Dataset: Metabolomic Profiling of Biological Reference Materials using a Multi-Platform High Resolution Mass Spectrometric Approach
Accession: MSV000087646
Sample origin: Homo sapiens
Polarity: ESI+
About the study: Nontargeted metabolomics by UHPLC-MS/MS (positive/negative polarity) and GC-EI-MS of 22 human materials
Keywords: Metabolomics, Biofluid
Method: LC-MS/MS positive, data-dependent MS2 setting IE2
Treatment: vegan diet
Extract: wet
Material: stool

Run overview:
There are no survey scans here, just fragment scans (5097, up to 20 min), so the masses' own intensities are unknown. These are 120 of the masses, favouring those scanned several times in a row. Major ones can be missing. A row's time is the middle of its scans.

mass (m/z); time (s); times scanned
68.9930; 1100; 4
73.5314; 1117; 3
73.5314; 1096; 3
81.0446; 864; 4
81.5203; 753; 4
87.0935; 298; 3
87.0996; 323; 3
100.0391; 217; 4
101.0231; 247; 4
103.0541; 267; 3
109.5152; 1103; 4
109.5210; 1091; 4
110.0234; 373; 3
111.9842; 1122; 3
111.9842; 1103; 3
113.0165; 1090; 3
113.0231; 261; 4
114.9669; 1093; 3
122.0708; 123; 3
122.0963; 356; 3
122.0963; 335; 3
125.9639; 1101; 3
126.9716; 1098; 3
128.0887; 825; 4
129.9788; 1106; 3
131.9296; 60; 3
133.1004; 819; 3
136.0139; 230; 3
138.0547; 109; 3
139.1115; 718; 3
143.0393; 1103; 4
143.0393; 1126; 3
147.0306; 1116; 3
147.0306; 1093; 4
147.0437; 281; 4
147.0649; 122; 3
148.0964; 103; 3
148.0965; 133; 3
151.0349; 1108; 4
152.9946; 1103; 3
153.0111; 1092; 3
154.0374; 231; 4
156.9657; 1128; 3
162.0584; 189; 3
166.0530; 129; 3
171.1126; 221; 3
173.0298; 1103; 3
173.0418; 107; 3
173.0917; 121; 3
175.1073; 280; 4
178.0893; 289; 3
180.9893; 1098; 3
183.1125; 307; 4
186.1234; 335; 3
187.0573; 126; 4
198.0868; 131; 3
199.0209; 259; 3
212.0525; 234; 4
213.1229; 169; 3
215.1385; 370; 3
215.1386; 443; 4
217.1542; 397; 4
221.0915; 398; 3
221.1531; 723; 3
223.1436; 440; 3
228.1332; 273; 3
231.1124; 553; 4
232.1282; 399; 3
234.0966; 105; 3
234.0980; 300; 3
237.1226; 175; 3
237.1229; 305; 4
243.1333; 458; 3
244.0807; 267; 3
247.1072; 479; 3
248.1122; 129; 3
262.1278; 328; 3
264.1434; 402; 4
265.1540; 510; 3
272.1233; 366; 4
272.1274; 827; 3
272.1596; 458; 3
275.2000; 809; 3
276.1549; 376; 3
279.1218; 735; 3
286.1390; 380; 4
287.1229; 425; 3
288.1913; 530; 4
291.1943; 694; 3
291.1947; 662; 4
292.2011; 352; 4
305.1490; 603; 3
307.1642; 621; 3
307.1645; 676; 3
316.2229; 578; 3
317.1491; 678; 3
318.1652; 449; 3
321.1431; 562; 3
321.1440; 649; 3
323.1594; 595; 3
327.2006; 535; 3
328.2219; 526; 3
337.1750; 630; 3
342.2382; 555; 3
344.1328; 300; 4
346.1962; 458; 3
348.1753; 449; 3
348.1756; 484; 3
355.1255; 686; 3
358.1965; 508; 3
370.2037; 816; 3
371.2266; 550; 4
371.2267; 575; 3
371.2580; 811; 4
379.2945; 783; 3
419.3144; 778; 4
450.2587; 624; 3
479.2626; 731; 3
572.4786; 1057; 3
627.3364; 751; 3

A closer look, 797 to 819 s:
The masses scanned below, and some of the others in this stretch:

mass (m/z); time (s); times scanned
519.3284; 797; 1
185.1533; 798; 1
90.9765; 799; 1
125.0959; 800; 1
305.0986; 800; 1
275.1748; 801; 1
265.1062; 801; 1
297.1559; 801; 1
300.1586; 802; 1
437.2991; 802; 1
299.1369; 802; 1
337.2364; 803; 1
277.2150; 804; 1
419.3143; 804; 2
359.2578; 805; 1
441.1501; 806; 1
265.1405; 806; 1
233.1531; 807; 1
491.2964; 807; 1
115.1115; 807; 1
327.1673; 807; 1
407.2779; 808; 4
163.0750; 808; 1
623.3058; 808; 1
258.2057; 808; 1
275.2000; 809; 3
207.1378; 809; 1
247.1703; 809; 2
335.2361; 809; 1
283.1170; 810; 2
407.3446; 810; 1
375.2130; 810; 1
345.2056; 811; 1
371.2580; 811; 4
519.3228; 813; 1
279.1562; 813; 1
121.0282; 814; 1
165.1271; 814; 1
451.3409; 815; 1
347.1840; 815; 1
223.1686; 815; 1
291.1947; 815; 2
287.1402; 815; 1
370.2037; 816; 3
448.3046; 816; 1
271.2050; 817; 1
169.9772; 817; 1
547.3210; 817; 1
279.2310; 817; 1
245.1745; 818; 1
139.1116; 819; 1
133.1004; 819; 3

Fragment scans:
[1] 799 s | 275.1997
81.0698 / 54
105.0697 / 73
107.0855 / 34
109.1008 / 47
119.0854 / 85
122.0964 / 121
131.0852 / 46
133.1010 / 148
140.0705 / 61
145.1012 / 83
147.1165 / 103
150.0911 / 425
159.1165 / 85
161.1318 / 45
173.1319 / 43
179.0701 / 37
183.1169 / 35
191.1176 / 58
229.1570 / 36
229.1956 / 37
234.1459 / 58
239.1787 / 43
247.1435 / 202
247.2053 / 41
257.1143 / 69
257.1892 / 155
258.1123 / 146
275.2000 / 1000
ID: Ion formula C18H27O2+; adduct and structure open.

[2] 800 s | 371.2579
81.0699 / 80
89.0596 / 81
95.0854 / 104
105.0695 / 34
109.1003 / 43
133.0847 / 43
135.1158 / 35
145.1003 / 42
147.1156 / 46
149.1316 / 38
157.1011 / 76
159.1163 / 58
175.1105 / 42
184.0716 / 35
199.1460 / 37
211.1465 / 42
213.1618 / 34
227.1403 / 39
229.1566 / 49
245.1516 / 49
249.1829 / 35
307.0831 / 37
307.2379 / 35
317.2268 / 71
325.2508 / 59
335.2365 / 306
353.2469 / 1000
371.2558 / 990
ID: Likely formula C24H38O5 ([M+H-2H2O]+, ion C24H35O3+).
Chance of each structure for C24H38O5 [M+H-2H2O]+:
- CC(CCC(=O)O)C1CCC2C3C(=CC(O)C12C)C1(C)CCC(O)CC1CC3O (0.12)
- CC(CCC(=O)O)C1CCC2C3C(=O)C(O)C4CC(O)CCC4(C)C3CCC12C (0.10)
- CC(CCC(=O)O)C1CCC2C3C(O)C=C4CC(O)CCC4(C)C3C(O)CC12C (0.03)
- other (0.75)
Peaks:
- m/z 81.0699 C6H9+
- m/z 95.0854 C7H11+
- m/z 109.1003 C8H13+
- m/z 145.1003 C11H13+
- m/z 157.1011 C12H13+
- m/z 159.1163 C12H15+
- m/z 317.2268 C24H29+
- m/z 335.2365 C24H31O+
- m/z 353.2469 C24H33O2+
- m/z 371.2558 C24H35O3+ (precursor)

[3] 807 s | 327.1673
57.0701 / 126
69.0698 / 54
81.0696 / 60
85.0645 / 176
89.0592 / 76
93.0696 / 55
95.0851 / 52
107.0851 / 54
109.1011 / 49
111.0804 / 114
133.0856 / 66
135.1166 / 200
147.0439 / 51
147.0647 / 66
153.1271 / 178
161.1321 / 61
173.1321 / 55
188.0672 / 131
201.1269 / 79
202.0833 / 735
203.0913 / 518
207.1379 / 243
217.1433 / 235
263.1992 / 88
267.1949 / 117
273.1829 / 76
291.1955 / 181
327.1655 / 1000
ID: Small ions: 173.1321 C13H17+, 161.1321 C12H17+, 153.1271 C10H17O+, 135.1166 C10H15+, 133.0856 C6H13O3+, 111.0804 C7H11O+, 109.1011 C8H13+, 107.0851 C8H11+, 95.0851 C7H11+, 93.0696 C7H9+, 89.0592 C4H9O2+, 85.0645 C5H9O+, 81.0696 C6H9+, 69.0698 C5H9+, 57.0701 C4H9+. Formula: undetermined. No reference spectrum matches.

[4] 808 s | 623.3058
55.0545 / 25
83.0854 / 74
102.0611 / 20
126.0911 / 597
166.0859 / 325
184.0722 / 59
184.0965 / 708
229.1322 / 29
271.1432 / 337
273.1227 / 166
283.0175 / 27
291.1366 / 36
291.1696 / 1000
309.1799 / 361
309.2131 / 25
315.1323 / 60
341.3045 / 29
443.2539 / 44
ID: Small ions: 126.0911 C7H12NO+, 83.0854 C6H11+. Candidate ion formulas, none certain: C33H43N4O8+ 0.08. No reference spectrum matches.

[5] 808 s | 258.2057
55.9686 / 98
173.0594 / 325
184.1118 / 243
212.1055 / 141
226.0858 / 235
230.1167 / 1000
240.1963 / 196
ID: Ion formula probably C14H28NO3+.

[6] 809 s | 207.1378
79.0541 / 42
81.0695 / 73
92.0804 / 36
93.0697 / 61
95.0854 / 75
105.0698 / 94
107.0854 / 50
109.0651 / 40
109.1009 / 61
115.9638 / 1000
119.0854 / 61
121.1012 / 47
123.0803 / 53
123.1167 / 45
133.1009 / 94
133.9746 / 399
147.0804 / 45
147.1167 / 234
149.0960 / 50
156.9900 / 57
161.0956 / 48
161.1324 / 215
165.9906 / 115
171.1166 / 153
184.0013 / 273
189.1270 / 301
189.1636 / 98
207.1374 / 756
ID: Ion formula C13H19O2+; adduct and structure open.

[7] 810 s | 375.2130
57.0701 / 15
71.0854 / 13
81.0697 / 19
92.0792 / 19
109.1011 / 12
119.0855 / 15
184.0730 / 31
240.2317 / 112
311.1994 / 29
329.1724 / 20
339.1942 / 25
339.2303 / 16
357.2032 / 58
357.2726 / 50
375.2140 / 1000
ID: Ion formula C20H32NaO5+; adduct and structure open.

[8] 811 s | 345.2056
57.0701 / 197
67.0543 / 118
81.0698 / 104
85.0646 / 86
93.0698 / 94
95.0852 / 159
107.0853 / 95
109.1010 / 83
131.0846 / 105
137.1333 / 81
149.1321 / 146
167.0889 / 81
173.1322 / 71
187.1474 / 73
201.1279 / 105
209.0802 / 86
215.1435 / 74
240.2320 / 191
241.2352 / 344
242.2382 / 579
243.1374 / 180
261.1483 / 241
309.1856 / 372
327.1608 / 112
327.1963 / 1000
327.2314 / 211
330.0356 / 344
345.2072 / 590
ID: Ion formula C21H29O4+; adduct and structure open.

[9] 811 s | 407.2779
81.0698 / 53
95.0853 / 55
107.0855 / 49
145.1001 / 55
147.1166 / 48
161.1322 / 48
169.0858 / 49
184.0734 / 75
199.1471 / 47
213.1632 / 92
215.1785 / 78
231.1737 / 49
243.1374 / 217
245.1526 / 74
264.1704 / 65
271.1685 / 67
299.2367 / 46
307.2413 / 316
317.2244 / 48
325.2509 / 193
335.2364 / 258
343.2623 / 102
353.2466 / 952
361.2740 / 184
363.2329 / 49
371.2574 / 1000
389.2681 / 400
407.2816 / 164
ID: Elutes with scan 2, and the two masses fit one molecule, C24H38O5, as [M+H-2H2O]+ there and [M+H]+ here. That would make the ion C24H39O5+.
Chance of each structure for C24H38O5 [M+H]+:
- 3alpha,12beta-Dihydroxy-11-oxo-5beta-cholan-24-oic Acid, CC(CCC(=O)O)C1CCC2C3CCC4CC(O)CCC4(C)C3C(=O)C(O)C12C (0.05)
- 3-alpha-7-beta-12-keto, CC(CCC(=O)O)C1CCC2C3C(O)CC4CC(O)CCC4(C)C3CC(=O)C12C (0.05)
- 3alpha,9alpha-Dihydroxy-11-oxo-5beta-cholan-24-oic Acid, CC(CCC(=O)O)C1CCC2C3CCC4CC(O)CCC4(C)C3(O)C(=O)CC12C (0.04)
- CC(CCC(=O)O)C1CCC2C3C(O)C(=O)C4CC(O)CCC4(C)C3CCC12C (0.03)
- other (0.83)
Peaks:
- m/z 81.0698 C6H9+
- m/z 95.0853 C7H11+
- m/z 107.0855 C8H11+
- m/z 145.1001 C11H13+
- m/z 147.1166 C11H15+
- m/z 161.1322 C12H17+
- m/z 169.0858 C9H13O3+
- m/z 199.1471 C15H19+
- m/z 213.1632 C16H21+
- m/z 215.1785 C16H23+
- m/z 231.1737 C16H23O+
- m/z 245.1526 C16H21O2+
- m/z 299.2367 C21H31O+
- m/z 307.2413 C23H31+
- m/z 325.2509 C23H33O+
- m/z 335.2364 C24H31O+
- m/z 343.2623 C23H35O2+
- m/z 353.2466 C24H33O2+
- m/z 361.2740 C23H37O3+
- m/z 371.2574 C24H35O3+
- m/z 389.2681 C24H37O4+
- m/z 407.2816 C24H39O5+ (precursor)

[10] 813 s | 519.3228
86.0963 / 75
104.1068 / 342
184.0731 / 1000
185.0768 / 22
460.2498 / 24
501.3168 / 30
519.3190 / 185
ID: Ion formula probably C24H50NNaO7P+. The selected precursor is its M+1 isotope peak.

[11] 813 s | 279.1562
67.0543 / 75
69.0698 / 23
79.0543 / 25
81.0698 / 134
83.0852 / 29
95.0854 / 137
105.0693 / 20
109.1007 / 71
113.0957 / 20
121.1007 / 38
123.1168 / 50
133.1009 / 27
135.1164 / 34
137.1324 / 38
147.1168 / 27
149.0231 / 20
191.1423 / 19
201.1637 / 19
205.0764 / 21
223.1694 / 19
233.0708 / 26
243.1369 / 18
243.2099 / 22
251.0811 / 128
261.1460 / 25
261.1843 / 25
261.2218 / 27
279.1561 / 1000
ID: Ion formula C14H24NaO4+; adduct and structure open. This ion alone may not settle the call.
Peaks:
- m/z 67.0543 C5H7+
- m/z 69.0698 C5H9+
- m/z 79.0543 C6H7+
- m/z 81.0698 C6H9+
- m/z 83.0852 C6H11+
- m/z 95.0854 C7H11+
- m/z 105.0693 C8H9+
- m/z 109.1007 C8H13+
- m/z 113.0957 C7H13O+
- m/z 121.1007 C9H13+
- m/z 123.1168 C9H15+
- m/z 133.1009 C10H13+
- m/z 135.1164 C10H15+
- m/z 137.1324 C10H17+
- m/z 147.1168 C11H15+
- m/z 191.1423 C13H19O+
- m/z 261.1460 C14H22NaO3+
- m/z 279.1561 C14H24NaO4+ (precursor)

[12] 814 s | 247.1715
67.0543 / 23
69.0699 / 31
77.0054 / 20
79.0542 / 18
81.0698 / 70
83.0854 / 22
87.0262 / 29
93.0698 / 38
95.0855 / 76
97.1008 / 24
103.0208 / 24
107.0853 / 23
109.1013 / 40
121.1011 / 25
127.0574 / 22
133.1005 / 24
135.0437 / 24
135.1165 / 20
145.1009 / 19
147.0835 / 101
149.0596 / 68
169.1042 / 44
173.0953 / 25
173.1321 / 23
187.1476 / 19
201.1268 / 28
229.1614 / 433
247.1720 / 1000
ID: Mass differences fit H2O to 229.1614. Candidate ion formulas, none certain: C13H27O2S+ 0.78. The first would be C13H26O2S as [M+H]+. If C13H27O2S+: fragments: 229.1614 C13H25OS+, 169.1042 C10H17S+, 147.0835 C7H15OS+, 135.1165 C10H15+, 133.1005 C10H13+, 127.0574 C7H11S+, 121.1011 C9H13+, 109.1013 C8H13+, 107.0853 C8H11+, 103.0208 C4H7OS+, 97.1008 C7H13+, 95.0855 C7H11+, 93.0698 C7H9+, 87.0262 C4H7S+, 83.0854 C6H11+, 81.0698 C6H9+, 79.0542 C6H7+, 77.0054 C2H5OS+, 69.0699 C5H9+, 67.0543 C5H7+. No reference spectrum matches.

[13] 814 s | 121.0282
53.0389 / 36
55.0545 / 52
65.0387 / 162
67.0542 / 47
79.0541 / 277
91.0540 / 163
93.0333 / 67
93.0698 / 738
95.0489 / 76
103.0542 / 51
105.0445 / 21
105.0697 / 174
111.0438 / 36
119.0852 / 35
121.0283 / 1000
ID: Ion formula C7H5O2+; adduct and structure open.

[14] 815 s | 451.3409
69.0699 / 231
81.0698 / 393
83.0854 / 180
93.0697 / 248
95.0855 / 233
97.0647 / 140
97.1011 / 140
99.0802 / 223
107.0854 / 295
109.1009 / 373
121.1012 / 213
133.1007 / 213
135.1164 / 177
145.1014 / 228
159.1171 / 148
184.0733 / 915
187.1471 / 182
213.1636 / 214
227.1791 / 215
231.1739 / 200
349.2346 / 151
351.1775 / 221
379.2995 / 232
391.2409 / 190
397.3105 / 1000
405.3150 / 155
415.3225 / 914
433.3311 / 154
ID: Mass differences fit H2O to 433.3311, 3 H2O to 397.3105. Small ions: 159.1171 C12H15+, 145.1014 C11H13+, 135.1164 C10H15+, 133.1007 C10H13+, 121.1012 C9H13+, 109.1009 C8H13+, 107.0854 C8H11+, 99.0802 C6H11O+, 97.1011 C7H13+, 97.0647 C6H9O+, 95.0855 C7H11+, 93.0697 C7H9+, 83.0854 C6H11+, 81.0698 C6H9+, 69.0699 C5H9+. Formula: undetermined. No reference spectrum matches.

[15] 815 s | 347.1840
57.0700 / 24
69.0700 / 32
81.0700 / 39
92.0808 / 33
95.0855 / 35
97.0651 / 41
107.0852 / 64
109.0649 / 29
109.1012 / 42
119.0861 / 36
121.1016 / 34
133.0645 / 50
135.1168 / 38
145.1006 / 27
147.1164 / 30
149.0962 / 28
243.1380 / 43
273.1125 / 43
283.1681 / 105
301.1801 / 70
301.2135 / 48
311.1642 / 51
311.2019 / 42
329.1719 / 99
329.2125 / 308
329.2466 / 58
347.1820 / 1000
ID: Mass differences fit 2 H2O to 311.1642, CH2O2 + H2O to 283.1681. Small ions: 149.0962 C10H13O+, 147.1164 C11H15+, 145.1006 C11H13+, 135.1168 C10H15+, 121.1016 C9H13+, 109.1012 C8H13+, 109.0649 C7H9O+, 107.0852 C8H11+, 97.0651 C6H9O+, 95.0855 C7H11+, 81.0700 C6H9+, 69.0700 C5H9+, 57.0700 C4H9+. Formula: undetermined. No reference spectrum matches.

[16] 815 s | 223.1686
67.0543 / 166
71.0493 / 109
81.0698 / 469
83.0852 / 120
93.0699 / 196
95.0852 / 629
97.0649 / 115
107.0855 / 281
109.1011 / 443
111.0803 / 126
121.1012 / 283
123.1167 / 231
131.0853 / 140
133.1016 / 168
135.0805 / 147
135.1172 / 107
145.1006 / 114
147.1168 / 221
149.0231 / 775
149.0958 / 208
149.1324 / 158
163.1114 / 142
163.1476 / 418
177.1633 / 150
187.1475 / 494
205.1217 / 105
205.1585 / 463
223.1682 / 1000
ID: Ion formula C14H23O2+; adduct and structure open.
Peaks:
- m/z 67.0543 C5H7+
- m/z 71.0493 C4H7O+
- m/z 81.0698 C6H9+
- m/z 83.0852 C6H11+
- m/z 93.0699 C7H9+
- m/z 95.0852 C7H11+
- m/z 97.0649 C6H9O+
- m/z 107.0855 C8H11+
- m/z 109.1011 C8H13+
- m/z 111.0803 C7H11O+
- m/z 121.1012 C9H13+
- m/z 123.1167 C9H15+
- m/z 133.1016 C10H13+
- m/z 135.0805 C9H11O+
- m/z 135.1172 C10H15+
- m/z 145.1006 C11H13+
- m/z 147.1168 C11H15+
- m/z 149.0958 C10H13O+
- m/z 149.1324 C11H17+
- m/z 163.1114 C11H15O+
- m/z 163.1476 C12H19+
- m/z 177.1633 C13H21+
- m/z 187.1475 C14H19+
- m/z 205.1585 C14H21O+
- m/z 223.1682 C14H23O2+ (precursor)

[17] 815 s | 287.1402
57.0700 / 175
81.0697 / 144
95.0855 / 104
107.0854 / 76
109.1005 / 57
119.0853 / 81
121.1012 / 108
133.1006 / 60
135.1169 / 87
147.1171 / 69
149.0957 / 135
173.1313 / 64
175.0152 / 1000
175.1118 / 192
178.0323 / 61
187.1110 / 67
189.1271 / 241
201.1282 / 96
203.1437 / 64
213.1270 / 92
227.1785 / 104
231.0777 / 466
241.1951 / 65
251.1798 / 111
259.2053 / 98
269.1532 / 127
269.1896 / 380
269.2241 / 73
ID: Likely formula C14H23O4P ([M+H]+, ion C14H24O4P+). This scan alone may not settle the call.
Peaks:
- m/z 57.0700 C4H9+
- m/z 81.0697 C6H9+
- m/z 95.0855 C7H11+
- m/z 107.0854 C8H11+
- m/z 109.1005 C8H13+
- m/z 119.0853 C9H11+
- m/z 121.1012 C9H13+
- m/z 133.1006 C10H13+
- m/z 135.1169 C10H15+
- m/z 147.1171 C11H15+
- m/z 149.0957 C10H13O+
- m/z 173.1313 C13H17+
- m/z 175.0152 C6H8O4P+
- m/z 175.1118 C12H15O+
- m/z 187.1110 C13H15O+
- m/z 189.1271 C13H17O+
- m/z 203.1437 C14H19O+
- m/z 231.0777 C10H16O4P+

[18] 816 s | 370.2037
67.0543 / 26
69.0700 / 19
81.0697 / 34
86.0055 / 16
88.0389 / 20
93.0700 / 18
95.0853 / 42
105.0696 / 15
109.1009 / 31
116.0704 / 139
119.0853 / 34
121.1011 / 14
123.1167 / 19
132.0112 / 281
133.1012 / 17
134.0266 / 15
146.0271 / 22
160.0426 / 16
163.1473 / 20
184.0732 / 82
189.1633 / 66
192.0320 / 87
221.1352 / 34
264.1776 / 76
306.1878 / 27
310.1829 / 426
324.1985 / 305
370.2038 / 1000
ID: Likely formula C19H31NO4S ([M+H]+, ion C19H32NO4S+).
Peaks:
- m/z 67.0543 C5H7+
- m/z 69.0700 C5H9+
- m/z 81.0697 C6H9+
- m/z 88.0389 C3H6NO2+
- m/z 93.0700 C7H9+
- m/z 95.0853 C7H11+
- m/z 109.1009 C8H13+
- m/z 116.0704 C5H10NO2+
- m/z 119.0853 C9H11+
- m/z 123.1167 C9H15+
- m/z 132.0112 C4H6NO2S+
- m/z 146.0271 C5H8NO2S+
- m/z 163.1473 C12H19+
- m/z 189.1633 C14H21+
- m/z 192.0320 C6H10NO4S+
- m/z 221.1352 C14H21S+
- m/z 264.1776 C16H26NS+
- m/z 306.1878 C18H28NOS+
- m/z 310.1829 C17H28NO2S+
- m/z 324.1985 C18H30NO2S+
- m/z 370.2038 C19H32NO4S+ (precursor)

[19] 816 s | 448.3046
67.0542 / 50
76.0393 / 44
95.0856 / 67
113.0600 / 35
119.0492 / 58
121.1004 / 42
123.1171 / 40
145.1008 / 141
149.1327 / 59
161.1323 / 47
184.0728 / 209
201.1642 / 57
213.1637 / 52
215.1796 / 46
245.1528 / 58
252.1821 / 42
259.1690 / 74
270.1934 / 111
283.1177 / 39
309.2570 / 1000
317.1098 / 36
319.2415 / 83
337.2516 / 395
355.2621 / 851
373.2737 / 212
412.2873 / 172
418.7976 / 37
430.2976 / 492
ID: Mass differences fit C2H5NO2 to 373.2737. Small ions: 149.1327 C11H17+, 145.1008 C11H13+, 95.0856 C7H11+, 67.0542 C5H7+. Formula: undetermined. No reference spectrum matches.

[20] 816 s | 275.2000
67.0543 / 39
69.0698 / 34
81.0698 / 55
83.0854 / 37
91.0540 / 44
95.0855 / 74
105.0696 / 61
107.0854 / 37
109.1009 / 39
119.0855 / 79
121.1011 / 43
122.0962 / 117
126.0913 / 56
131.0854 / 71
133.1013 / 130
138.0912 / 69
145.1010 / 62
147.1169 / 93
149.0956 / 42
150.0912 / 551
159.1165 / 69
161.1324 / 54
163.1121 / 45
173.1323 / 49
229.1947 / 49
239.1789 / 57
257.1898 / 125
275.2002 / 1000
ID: Ion formula C18H27O2+; adduct and structure open.
Peaks:
- m/z 67.0543 C5H7+
- m/z 69.0698 C5H9+
- m/z 81.0698 C6H9+
- m/z 83.0854 C6H11+
- m/z 91.0540 C7H7+
- m/z 95.0855 C7H11+
- m/z 105.0696 C8H9+
- m/z 107.0854 C8H11+
- m/z 109.1009 C8H13+
- m/z 119.0855 C9H11+
- m/z 121.1011 C9H13+
- m/z 131.0854 C10H11+
- m/z 133.1013 C10H13+
- m/z 145.1010 C11H13+
- m/z 147.1169 C11H15+
- m/z 149.0956 C10H13O+
- m/z 159.1165 C12H15+
- m/z 161.1324 C12H17+
- m/z 163.1121 C11H15O+
- m/z 173.1323 C13H17+
- m/z 229.1947 C17H25+
- m/z 239.1789 C18H23+
- m/z 257.1898 C18H25O+
- m/z 275.2002 C18H27O2+ (precursor)

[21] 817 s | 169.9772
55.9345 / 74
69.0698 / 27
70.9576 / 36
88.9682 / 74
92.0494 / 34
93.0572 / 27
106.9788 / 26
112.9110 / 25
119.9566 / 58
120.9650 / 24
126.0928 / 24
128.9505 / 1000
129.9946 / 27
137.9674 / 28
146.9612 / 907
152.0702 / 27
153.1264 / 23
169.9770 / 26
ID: Reads as inorganic or metal-containing ion.

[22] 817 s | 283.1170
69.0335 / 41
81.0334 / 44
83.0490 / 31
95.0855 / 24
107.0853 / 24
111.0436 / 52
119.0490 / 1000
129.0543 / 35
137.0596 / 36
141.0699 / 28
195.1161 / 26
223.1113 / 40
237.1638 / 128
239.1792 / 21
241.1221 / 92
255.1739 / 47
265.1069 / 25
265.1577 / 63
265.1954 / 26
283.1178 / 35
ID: Likely formula C14H18O6 ([M+H]+, ion C14H19O6+). Class: Benzene and substituted derivatives.
Peaks:
- m/z 69.0335 C4H5O+
- m/z 81.0334 C5H5O+
- m/z 111.0436 C6H7O2+
- m/z 119.0490 C8H7O+
- m/z 283.1178 C14H19O6+ (precursor)

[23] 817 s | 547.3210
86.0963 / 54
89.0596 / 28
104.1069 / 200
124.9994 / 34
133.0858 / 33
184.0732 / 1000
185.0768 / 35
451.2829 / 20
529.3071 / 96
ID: Small ions: 104.1069 C5H14NO+, 86.0963 C5H12N+. Formula: undetermined. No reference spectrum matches.

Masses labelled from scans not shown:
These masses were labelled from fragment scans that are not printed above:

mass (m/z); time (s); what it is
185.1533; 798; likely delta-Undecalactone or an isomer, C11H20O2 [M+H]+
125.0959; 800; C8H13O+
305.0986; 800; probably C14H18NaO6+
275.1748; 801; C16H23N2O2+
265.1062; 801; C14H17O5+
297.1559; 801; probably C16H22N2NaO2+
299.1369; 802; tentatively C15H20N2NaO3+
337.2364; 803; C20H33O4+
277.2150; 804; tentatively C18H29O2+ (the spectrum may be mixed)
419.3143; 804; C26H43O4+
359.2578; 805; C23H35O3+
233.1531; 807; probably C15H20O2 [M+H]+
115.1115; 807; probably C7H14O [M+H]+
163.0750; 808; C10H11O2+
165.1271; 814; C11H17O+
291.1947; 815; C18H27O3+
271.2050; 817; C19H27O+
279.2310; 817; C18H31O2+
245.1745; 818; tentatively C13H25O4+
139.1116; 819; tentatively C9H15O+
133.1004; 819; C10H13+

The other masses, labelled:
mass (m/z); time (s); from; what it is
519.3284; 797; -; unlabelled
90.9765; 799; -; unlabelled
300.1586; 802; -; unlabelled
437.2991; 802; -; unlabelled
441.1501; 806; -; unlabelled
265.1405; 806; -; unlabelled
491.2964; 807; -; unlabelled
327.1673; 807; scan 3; unlabelled
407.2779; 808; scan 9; probably C24H38O5 [M+H]+
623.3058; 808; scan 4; unlabelled
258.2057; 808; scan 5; tentatively C14H28NO3+
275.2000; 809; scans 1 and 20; probably C18H27O2+
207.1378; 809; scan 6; probably C13H19O2+
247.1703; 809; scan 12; unlabelled
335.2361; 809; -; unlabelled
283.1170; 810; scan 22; probably C14H18O6 [M+H]+
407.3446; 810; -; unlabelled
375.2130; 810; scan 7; probably C20H32NaO5+
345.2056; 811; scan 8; probably C21H29O4+
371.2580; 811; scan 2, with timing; probably [M+H-2H2O]+ of the molecule that gives 407.2779 (C24H38O5)
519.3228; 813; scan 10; perhaps an isotope peak of C24H50NNaO7P+
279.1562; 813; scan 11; probably C14H24NaO4+
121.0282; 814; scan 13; probably C7H5O2+
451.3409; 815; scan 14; unlabelled
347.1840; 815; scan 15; unlabelled
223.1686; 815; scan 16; C14H23O2+
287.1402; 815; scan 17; probably C14H23O4P [M+H]+
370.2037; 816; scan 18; probably C19H31NO4S [M+H]+
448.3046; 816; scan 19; unlabelled
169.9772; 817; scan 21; probably an inorganic or metal-containing ion
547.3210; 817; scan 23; unlabelled

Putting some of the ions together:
- At 808 s, 2 masses probably come from one molecule, C24H38O5: 407.2779 [M+H]+ and 371.2580 [M+H-2H2O]+.